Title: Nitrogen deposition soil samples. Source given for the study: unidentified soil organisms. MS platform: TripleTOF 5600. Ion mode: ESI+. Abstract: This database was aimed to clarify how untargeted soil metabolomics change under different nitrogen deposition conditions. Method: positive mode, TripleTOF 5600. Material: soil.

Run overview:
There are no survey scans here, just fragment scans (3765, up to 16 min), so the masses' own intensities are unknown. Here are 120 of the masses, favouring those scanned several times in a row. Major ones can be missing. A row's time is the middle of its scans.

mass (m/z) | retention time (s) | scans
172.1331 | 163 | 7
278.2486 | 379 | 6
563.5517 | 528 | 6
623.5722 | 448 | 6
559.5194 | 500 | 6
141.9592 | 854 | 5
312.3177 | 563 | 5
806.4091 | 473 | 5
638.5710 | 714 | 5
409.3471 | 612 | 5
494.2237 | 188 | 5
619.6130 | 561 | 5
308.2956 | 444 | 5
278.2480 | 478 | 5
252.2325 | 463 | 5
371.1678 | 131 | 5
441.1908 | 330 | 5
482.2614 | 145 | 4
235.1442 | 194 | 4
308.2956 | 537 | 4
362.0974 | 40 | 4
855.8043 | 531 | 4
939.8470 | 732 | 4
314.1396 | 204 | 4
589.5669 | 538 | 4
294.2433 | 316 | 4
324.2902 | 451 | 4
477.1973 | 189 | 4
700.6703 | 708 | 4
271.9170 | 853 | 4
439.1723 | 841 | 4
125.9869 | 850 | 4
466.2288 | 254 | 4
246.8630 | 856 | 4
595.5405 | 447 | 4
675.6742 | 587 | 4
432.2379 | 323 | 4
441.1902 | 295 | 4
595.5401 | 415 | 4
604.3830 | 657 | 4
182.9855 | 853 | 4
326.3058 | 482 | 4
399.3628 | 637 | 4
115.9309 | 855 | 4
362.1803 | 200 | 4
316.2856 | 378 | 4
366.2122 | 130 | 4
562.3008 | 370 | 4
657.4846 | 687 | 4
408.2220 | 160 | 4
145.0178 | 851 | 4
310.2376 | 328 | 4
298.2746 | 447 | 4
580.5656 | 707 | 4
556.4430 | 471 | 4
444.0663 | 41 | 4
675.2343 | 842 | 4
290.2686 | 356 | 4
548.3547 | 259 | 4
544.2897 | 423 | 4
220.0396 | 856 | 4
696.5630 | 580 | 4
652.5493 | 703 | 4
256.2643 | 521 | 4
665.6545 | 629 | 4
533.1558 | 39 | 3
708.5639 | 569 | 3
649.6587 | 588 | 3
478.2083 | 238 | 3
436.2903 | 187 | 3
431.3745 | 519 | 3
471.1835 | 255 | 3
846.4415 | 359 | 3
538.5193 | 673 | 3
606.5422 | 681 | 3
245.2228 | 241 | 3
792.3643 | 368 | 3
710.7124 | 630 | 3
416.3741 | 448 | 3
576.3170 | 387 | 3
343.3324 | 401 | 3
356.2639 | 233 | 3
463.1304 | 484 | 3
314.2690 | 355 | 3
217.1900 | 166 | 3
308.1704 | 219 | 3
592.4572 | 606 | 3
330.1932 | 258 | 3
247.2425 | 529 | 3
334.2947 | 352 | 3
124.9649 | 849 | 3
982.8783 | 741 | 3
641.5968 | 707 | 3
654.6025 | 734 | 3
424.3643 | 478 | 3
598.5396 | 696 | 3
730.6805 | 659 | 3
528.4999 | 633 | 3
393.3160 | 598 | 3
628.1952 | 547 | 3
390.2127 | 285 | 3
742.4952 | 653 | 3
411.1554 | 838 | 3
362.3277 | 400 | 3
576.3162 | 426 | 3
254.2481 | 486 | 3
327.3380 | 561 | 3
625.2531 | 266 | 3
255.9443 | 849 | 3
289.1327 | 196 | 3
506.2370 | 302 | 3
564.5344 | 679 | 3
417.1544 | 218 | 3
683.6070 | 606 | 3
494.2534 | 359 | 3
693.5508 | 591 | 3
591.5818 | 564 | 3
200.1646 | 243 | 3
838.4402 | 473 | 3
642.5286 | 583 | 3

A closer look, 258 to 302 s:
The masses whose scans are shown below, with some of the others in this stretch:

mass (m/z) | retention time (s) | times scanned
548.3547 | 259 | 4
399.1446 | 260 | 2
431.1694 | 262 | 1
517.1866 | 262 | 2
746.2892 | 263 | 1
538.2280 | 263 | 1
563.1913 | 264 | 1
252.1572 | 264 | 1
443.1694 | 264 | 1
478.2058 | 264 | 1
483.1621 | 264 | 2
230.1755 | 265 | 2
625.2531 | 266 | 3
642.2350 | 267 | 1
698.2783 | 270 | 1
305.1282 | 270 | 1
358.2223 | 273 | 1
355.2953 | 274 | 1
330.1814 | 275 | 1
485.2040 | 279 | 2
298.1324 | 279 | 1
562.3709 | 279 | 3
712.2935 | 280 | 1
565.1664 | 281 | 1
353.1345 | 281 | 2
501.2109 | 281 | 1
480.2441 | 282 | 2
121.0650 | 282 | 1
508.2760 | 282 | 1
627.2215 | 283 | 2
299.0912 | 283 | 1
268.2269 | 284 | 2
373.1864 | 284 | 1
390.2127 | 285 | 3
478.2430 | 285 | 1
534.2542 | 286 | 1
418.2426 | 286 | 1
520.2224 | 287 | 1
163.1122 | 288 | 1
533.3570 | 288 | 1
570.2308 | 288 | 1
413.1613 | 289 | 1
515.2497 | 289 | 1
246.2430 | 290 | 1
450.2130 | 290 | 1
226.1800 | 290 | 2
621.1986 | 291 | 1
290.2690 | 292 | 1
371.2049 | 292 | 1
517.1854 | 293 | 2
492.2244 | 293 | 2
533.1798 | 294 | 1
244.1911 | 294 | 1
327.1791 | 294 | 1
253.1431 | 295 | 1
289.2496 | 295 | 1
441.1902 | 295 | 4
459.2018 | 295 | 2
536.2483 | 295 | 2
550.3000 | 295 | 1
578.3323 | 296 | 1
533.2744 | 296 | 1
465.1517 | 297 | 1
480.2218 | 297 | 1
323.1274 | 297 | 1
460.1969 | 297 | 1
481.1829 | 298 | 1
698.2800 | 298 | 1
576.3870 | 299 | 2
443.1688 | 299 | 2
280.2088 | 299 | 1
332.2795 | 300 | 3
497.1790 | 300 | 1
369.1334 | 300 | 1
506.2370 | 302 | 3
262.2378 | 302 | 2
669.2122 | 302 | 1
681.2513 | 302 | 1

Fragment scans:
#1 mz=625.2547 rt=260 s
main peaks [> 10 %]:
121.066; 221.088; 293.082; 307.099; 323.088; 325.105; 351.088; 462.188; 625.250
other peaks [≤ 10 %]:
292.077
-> Grossamide or its isomer, COc1cc(C2Oc3c(OC)cc(C=CC(=O)NCCc4ccc(O)cc4)cc3C2C(=O)NCCc2ccc(O)cc2)ccc1O or a close isomer (C36H36N2O8, [M+H]+). Class: 2-arylbenzofuran flavonoids.
Ranked candidates for C36H36N2O8 [M+H]+:
Grossamide or its isomer, COc1cc(C2Oc3c(OC)cc(C=CC(=O)NCCc4ccc(O)cc4)cc3C2C(=O)NCCc2ccc(O)cc2)ccc1O, p=0.49
COc1cc(C=C(Oc2ccc(C=CC(=O)NCCc3ccc(O)cc3)cc2OC)C(=O)NCCc2ccc(O)cc2)ccc1O, p=0.03
not listed, p=0.48
Peak assignments:
625.250: C36H37N2O8+ (precursor)
351.088: C20H15O6+
307.099: C19H15O4+
293.082: C18H13O4+
121.066: C8H9O+

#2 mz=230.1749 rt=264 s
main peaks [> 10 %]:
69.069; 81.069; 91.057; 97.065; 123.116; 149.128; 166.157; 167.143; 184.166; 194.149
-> Ion formula C12H24NO3+; adduct and structure open. Another ion of the same compound would help confirm this.

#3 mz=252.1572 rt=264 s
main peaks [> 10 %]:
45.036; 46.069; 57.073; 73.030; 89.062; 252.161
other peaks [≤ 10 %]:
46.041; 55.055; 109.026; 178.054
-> Ion formula C12H23NNaO3+; adduct and structure open. Another ion of the same compound would help confirm this. Much of the strong signal is not assigned to this ion.

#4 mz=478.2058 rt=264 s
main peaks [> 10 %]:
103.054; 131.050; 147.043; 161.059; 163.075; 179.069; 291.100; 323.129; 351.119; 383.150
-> [M+NH4]+ of C24H28O9; best candidate, uncertain: COc1cc(C(O)C(COC(C)=O)Oc2ccc(C=CCOC(C)=O)cc2OC)ccc1O. Class: Phenols.
Ranked candidates for C24H28O9 [M+NH4]+:
COc1cc(C(O)C(COC(C)=O)Oc2ccc(C=CCOC(C)=O)cc2OC)ccc1O, p=0.52
COc1cc(C(O)C(COC(C)=O)Oc2ccc(C=CCOC(C)=O)cc2)cc(OC)c1O, p=0.03
not listed, p=0.45
Peak assignments:
383.150: C22H23O6+
179.069: C10H11O3+
163.075: C10H11O2+
161.059: C10H9O2+
147.043: C9H7O2+
131.050: C9H7O+
103.054: C8H7+

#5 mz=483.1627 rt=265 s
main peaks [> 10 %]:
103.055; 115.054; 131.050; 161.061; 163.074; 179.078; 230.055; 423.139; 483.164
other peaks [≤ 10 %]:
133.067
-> Comes out with scan 4, and together they fit one molecule, C24H28O9, as [M+NH4]+ there and [M+Na]+ here. That would make the ion C24H28NaO9+.
Ranked candidates for C24H28O9 [M+Na]+:
COc1cc(C(O)C(COC(C)=O)Oc2ccc(C=CCOC(C)=O)cc2OC)ccc1O, p=0.50
COc1cc(C(O)C(COC(C)=O)Oc2ccc(C=CCOC(C)=O)cc2)cc(OC)c1O, p=0.04
not listed, p=0.46
Peak assignments:
483.164: C24H28NaO9+ (precursor)
423.139: C22H24NaO7+
163.074: C8H12NaO2+
161.061: C10H9O2+
131.050: C9H7O+
115.054: C9H7+
103.055: C8H7+

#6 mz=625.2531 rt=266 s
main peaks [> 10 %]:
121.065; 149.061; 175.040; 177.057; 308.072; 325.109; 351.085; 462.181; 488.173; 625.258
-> C36H37N2O8+; most likely C36H36N2O8 as [M+H]+. No structure assigned.
Ranked candidates for C36H36N2O8 [M+H]+:
Grossamide or its isomer, COc1cc(C2Oc3c(OC)cc(C=CC(=O)NCCc4ccc(O)cc4)cc3C2C(=O)NCCc2ccc(O)cc2)ccc1O, p=0.06
COc1cc(C=C(Oc2ccc(C=CC(=O)NCCc3ccc(O)cc3)cc2OC)C(=O)NCCc2ccc(O)cc2)ccc1O, p=0.04
COc1cc(C=C(C(=O)NCCc2ccc(O)cc2)C(=Cc2ccc(O)c(OC)c2)C(=O)NCCc2ccc(O)cc2)ccc1O, p=0.04
not listed, p=0.86
Peak assignments:
625.258: C36H37N2O8+ (precursor)
488.173: C28H26NO7+
325.109: C19H17O5+
175.040: C10H7O3+
149.061: C9H9O2+
121.065: C8H9O+

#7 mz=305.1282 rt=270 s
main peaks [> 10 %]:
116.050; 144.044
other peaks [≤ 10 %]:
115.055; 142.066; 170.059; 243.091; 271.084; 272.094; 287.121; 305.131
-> C19H17N2O2+; most likely C19H16N2O2 as [M+H]+. No structure assigned.
Peak assignments:
305.131: C19H17N2O2+ (precursor)
287.121: C19H15N2O+
144.044: C9H6NO+
116.050: C8H6N+
115.055: C9H7+

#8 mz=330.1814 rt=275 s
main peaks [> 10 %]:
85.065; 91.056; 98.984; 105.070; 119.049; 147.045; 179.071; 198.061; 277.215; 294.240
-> Unassigned.

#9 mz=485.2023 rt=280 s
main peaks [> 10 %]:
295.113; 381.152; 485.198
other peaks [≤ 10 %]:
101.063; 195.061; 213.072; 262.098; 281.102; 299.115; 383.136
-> C21H34NaO11+; most likely C21H34O11 as [M+Na]+. No structure assigned. Class: Carboxylic acids and derivatives.
Ranked candidates for C21H34O11 [M+Na]+:
COC(=O)CC(C)OC(=O)CC(C)OC(=O)CC(C)OC(=O)CC(C)OC(=O)CC(C)O (in silico), p=0.23
not listed, p=0.77
Peak assignments:
485.198: C21H34NaO11+ (precursor)
383.136: C18H23O9+
299.115: C14H19O7+
295.113: C13H20NaO6+
195.061: C8H12NaO4+

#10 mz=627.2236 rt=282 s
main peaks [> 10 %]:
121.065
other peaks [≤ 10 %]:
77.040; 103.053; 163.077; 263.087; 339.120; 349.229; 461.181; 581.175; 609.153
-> Tentative formulas, best first: C24H39N2O17+ 0.18.

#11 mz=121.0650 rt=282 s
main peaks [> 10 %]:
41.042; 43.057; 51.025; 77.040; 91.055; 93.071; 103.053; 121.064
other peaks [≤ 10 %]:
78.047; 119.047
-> Ion formula C8H9O+; adduct and structure open. Much of the strong signal is not assigned to this ion.

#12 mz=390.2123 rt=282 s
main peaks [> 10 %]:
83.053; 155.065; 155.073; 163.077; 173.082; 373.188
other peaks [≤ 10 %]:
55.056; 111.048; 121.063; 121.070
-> Ion formula C18H32NO8+; adduct and structure open.
Peak assignments:
373.188: C18H29O8+
173.082: C8H13O4+
163.077: C10H11O2+

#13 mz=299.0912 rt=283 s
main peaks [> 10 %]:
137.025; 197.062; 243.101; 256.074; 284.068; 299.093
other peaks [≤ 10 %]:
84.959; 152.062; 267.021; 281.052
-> C17H15O5+; most likely C17H14O5 as [M+H]+. No structure assigned.
Peak assignments:
299.093: C17H15O5+ (precursor)
243.101: C15H15O3+
197.062: C13H9O2+
137.025: C7H5O3+

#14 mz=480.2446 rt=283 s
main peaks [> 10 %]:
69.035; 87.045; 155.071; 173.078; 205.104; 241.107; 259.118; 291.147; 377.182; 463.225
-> C21H38NO11+; most likely C21H34O11 as [M+NH4]+. No structure assigned. Class: Carboxylic acids and derivatives.
Ranked candidates for C21H34O11 [M+NH4]+:
COC(=O)CC(C)OC(=O)CC(C)OC(=O)CC(C)OC(=O)CC(C)OC(=O)CC(C)O (in silico), p=0.20
not listed, p=0.80
Peak assignments:
377.182: C17H29O9+
291.147: C13H23O7+
259.118: C12H19O6+
241.107: C12H17O5+
155.071: C8H11O3+
87.045: C4H7O2+
69.035: C4H5O+

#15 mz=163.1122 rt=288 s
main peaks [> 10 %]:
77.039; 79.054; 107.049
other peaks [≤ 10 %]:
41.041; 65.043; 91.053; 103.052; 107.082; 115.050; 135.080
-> Ion formula C11H15O+; adduct and structure open.
Peak assignments:
135.080: C9H11O+
107.049: C7H7O+
91.053: C7H7+
79.054: C6H7+
77.039: C6H5+

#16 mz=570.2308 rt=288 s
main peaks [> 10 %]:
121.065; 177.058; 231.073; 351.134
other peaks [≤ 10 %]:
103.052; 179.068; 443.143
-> Tentative formulas, best first: C28H37NNaO10+ 0.26.

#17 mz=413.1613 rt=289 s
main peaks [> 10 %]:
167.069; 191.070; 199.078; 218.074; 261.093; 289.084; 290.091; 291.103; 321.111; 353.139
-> Ion formula C23H25O7+; adduct and structure open.
Peak assignments:
353.139: C21H21O5+
321.111: C20H17O4+
291.103: C19H15O3+
261.093: C18H13O2+
199.078: C13H11O2+
191.070: C11H11O3+

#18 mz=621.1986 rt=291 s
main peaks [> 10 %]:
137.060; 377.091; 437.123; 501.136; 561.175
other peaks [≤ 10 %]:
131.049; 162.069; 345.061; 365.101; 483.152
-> Mass differences fit C2H4O2 to 561.175. Tentative formulas, best first: C33H33O12+ 0.19.

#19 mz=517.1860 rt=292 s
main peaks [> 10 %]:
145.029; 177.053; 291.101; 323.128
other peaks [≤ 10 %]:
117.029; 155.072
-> Best ion formula, uncertain: C30H29O8+.
Peak assignments:
323.128: C20H19O4+
291.101: C19H15O3+
145.029: C9H5O2+

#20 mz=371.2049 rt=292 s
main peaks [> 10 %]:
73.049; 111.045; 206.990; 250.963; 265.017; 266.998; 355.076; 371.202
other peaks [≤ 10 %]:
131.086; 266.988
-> Reads as siloxane background ion.

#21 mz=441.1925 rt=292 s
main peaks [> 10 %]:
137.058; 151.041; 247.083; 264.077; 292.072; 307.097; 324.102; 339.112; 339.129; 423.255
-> Best ion formula, uncertain: C25H29O7+. A better scan would help confirm this. Much of the strong signal is not assigned to this ion.

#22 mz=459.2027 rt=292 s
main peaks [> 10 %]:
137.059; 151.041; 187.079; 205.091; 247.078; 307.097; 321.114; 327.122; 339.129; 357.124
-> Best ion formula, uncertain: C25H31O8+. Another ion of the same compound would help confirm this. Much of the strong signal is not assigned to this ion.

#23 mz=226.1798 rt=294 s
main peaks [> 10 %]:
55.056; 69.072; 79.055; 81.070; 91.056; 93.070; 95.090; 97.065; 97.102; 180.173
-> Ion formula C13H24NO2+; adduct and structure open.
Peak assignments:
97.102: C7H13+
97.065: C6H9O+
93.070: C7H9+
81.070: C6H9+
79.055: C6H7+

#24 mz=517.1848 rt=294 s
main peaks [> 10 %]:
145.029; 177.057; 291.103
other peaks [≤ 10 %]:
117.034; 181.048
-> Best ion formula, uncertain: C30H29O8+. A better scan would help confirm this. Much of the strong signal is not assigned to this ion.

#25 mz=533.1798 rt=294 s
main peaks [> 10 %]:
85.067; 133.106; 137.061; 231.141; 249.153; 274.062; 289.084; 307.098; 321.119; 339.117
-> Tentative formulas, best first: C22H33N2O11S+ 0.10.

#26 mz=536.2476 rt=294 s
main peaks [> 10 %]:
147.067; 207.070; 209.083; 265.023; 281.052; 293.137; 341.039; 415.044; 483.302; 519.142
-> Reads as siloxane background ion. A better scan would help confirm this.

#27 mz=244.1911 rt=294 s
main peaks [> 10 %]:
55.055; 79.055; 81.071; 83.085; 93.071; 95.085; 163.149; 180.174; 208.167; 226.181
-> C13H26NO3+; most likely C13H25NO3 as [M+H]+. No structure assigned. Class: Fatty Acyls.
Ranked candidates for C13H25NO3 [M+H]+:
13-amino-13-oxotridecanoic acid, NC(=O)CCCCCCCCCCCC(=O)O (in silico), p=0.21
not listed, p=0.79
Peak assignments:
226.181: C13H24NO2+
180.174: C12H22N+
163.149: C12H19+
95.085: C7H11+
93.071: C7H9+
83.085: C6H11+
81.071: C6H9+
79.055: C6H7+
55.055: C4H7+

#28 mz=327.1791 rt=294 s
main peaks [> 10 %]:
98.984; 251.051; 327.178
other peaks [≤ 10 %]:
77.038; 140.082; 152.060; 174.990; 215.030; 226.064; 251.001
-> Best ion formula, uncertain: C15H28NaO6+. Another ion of the same compound would help confirm this.

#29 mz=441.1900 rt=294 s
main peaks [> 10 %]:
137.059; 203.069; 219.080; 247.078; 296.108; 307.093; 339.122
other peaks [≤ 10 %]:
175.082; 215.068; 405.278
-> C25H29O7+; most likely C25H28O7 as [M+H]+. No structure assigned. A better scan would help confirm this.
Ranked candidates for C25H28O7 [M+H]+:
COc1cc(C2Oc3c(OC)cc(C=CC=O)cc3C2COC(=O)CC(C)C)ccc1O, p=0.31
not listed, p=0.69
Peak assignments:
339.122: C20H19O5+
247.078: C17H11O2+
219.080: C16H11O+
203.069: C12H11O3+
137.059: C8H9O2+

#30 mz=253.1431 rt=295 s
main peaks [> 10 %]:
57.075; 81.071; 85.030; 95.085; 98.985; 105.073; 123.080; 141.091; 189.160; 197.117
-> Ion formula C14H21O4+; adduct and structure open.
Peak assignments:
197.117: C11H17O3+
141.091: C8H13O2+
123.080: C8H11O+
95.085: C7H11+
85.030: C4H5O2+
81.071: C6H9+

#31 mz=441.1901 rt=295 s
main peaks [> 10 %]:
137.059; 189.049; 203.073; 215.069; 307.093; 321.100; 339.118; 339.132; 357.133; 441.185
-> Ion formula C25H29O7+; adduct and structure open. A better scan would help confirm this.

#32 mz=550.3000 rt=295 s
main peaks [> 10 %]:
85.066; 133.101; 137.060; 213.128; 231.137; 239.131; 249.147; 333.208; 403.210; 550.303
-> [M+NH4]+ of C29H40O9; best candidate, uncertain: Roridin A, CC1=CC2OC3CC4OC(=O)C=CC=CC(C(C)O)OCCC(C)C(O)C(=O)OCC2(CC1)C4(C)C31CO1.
Ranked candidates for C29H40O9 [M+NH4]+:
Roridin A, CC1=CC2OC3CC4OC(=O)C=CC=CC(C(C)O)OCCC(C)C(O)C(=O)OCC2(CC1)C4(C)C31CO1, p=0.52
COCC1C=CC=CC(=O)OC2CC3OC4C=C(C)CCC4(COC(=O)C(O)C(C)CCO1)C2(C)C31CO1, p=0.07
Miotoxin D, CC1=CC2OC3CC4OC(=O)C=CC=CC(C(C)O)OCC(O)C(C)CC(=O)OCC2(CC1)C4(C)C31CO1, p=0.06
CC1=CC2OC3CC4OC(=O)C=CC=CC(C(C)O)OCCC(C)C(O)C(=O)OCC(C1)C2C4(C)C31CO1, p=0.04
not listed, p=0.31
Peak assignments:
550.303: C29H44NO9+ (precursor)
403.210: C23H31O6+
333.208: C20H29O4+
249.147: C15H21O3+
231.137: C15H19O2+
213.128: C15H17O+
137.060: C8H9O2+
133.101: C10H13+
85.066: C5H9O+

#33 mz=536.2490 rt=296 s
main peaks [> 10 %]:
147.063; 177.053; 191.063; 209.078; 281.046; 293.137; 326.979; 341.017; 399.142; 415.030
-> Reads as siloxane background ion.

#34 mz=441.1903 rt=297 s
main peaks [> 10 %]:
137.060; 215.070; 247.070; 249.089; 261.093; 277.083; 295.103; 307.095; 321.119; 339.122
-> Best ion formula, uncertain: C25H29O7+. Class: 2-arylbenzofuran flavonoids.
Ranked candidates for C25H28O7 [M+H]+:
COc1cc(C2Oc3c(OC)cc(C=CC=O)cc3C2COC(=O)CC(C)C)ccc1O, p=0.43
not listed, p=0.57
Peak assignments:
339.122: C20H19O5+
307.095: C19H15O4+
261.093: C18H13O2+
249.089: C17H13O2+
215.070: C13H11O3+
137.060: C8H9O2+

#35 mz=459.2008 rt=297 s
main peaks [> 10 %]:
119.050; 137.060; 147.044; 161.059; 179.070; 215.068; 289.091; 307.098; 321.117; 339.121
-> Best ion formula, uncertain: C25H31O8+. Another ion of the same compound would help confirm this.
Peak assignments:
339.121: C20H19O5+
289.091: C12H17O8+
179.070: C10H11O3+
161.059: C10H9O2+
147.044: C9H7O2+
137.060: C8H9O2+
119.050: C8H7O+

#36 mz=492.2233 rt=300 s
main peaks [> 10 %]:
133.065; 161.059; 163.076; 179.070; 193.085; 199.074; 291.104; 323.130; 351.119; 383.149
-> C25H34NO9+; most likely C25H30O9 as [M+NH4]+. No structure assigned. Class: Phenols.
Ranked candidates for C25H30O9 [M+NH4]+:
COCC=Cc1ccc(OC(COC(C)=O)C(OC(C)=O)c2ccc(O)c(OC)c2)c(OC)c1 (in silico), p=0.09
COc1cc(C(OC)C(COC(C)=O)Oc2ccc(C=CCOC(C)=O)cc2OC)ccc1O (in silico), p=0.08
not listed, p=0.83
Peak assignments:
383.149: C22H23O6+
199.074: C13H11O2+
193.085: C11H13O3+
179.070: C10H11O3+
163.076: C10H11O2+
161.059: C10H9O2+
133.065: C9H9O+

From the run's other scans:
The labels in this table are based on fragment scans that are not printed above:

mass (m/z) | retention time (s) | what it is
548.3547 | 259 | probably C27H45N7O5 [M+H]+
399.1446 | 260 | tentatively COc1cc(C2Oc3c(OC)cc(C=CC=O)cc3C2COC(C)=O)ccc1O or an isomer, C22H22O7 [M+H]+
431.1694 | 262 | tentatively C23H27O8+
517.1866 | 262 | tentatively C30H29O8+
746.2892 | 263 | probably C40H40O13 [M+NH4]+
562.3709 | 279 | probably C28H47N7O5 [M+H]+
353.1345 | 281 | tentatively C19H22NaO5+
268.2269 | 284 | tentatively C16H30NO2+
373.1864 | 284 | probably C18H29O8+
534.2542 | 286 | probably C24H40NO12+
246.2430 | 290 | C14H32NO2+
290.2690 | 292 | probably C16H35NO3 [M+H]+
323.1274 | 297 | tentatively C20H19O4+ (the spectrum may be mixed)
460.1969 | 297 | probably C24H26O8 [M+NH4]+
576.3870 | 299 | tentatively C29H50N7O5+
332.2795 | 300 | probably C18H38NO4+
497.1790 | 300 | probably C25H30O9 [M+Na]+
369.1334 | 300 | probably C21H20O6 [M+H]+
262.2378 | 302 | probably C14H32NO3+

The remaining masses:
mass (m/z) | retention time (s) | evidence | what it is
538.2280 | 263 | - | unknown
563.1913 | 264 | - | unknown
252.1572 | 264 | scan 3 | probably C12H23NNaO3+ (the spectrum may be mixed)
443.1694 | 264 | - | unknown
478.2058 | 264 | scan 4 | tentatively COc1cc(C(O)C(COC(C)=O)Oc2ccc(C=CCOC(C)=O)cc2OC)ccc1O, C24H28O9 [M+NH4]+
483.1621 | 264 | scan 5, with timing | probably [M+Na]+ of the molecule that gives 478.2058 (C24H28O9)
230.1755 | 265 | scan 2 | probably C12H24NO3+
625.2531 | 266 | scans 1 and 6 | Grossamide or its isomer, C36H36N2O8 [M+H]+
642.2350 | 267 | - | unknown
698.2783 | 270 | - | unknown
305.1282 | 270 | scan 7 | probably C19H16N2O2 [M+H]+
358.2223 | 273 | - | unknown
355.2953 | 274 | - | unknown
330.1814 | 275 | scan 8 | unknown
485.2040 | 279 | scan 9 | probably C21H34O11 [M+Na]+
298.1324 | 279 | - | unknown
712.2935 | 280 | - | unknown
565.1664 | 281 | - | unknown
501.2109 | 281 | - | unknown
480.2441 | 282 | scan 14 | probably C21H34O11 [M+NH4]+
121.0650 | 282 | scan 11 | probably C8H9O+ (the spectrum may be mixed)
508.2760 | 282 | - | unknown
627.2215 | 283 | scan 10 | unknown
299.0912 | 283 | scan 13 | probably C17H14O5 [M+H]+
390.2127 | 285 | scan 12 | C18H32NO8+
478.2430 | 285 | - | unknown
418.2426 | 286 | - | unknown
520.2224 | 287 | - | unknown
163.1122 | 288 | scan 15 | C11H15O+
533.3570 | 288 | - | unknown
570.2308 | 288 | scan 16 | unknown
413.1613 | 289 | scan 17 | C23H25O7+
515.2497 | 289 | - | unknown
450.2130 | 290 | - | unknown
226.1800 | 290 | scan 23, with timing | probably [M+H-H2O]+ of the molecule that gives 244.1911 (C13H25NO3)
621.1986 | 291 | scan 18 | unknown
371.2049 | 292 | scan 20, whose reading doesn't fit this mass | unknown
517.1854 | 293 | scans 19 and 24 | tentatively C30H29O8+
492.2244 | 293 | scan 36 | probably C25H30O9 [M+NH4]+
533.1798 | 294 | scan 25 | unknown
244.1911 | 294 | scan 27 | probably C13H25NO3 [M+H]+
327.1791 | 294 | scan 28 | tentatively C15H28NaO6+
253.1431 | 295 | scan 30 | C14H21O4+
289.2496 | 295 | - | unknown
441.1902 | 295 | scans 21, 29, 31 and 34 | probably C25H28O7 [M+H]+
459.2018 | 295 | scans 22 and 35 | tentatively C25H31O8+ (the spectrum may be mixed)
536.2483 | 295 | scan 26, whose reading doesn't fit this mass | unknown
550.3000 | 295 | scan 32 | tentatively Roridin A, C29H40O9 [M+NH4]+
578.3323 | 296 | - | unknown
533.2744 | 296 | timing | probably [M+H]+ of the molecule that gives 550.3000 (tentatively Roridin A)
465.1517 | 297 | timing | probably [M+Na]+ of the molecule that gives 460.1969 (C24H26O8)
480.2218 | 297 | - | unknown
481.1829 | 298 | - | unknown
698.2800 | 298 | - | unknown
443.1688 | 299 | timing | probably [M+H]+ of the molecule that gives 460.1969 (C24H26O8)
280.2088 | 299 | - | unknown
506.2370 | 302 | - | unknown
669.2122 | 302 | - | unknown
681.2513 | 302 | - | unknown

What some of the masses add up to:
- At 264 s, 2 masses probably come from one molecule, tentatively COc1cc(C(O)C(COC(C)=O)Oc2ccc(C=CCOC(C)=O)cc2OC)ccc1O (C24H28O9): 478.2058 [M+NH4]+ and 483.1621 [M+Na]+.
- At 294 s, 2 masses probably come from one molecule, C13H25NO3: 244.1911 [M+H]+ and 226.1800 [M+H-H2O]+.
- At 295 s, 2 masses probably come from one molecule, tentatively Roridin A (C29H40O9): 550.3000 [M+NH4]+ and 533.2744 [M+H]+.
- At 297 s, 3 masses probably come from one molecule, C24H26O8: 460.1969 [M+NH4]+, 443.1688 [M+H]+ and 465.1517 [M+Na]+.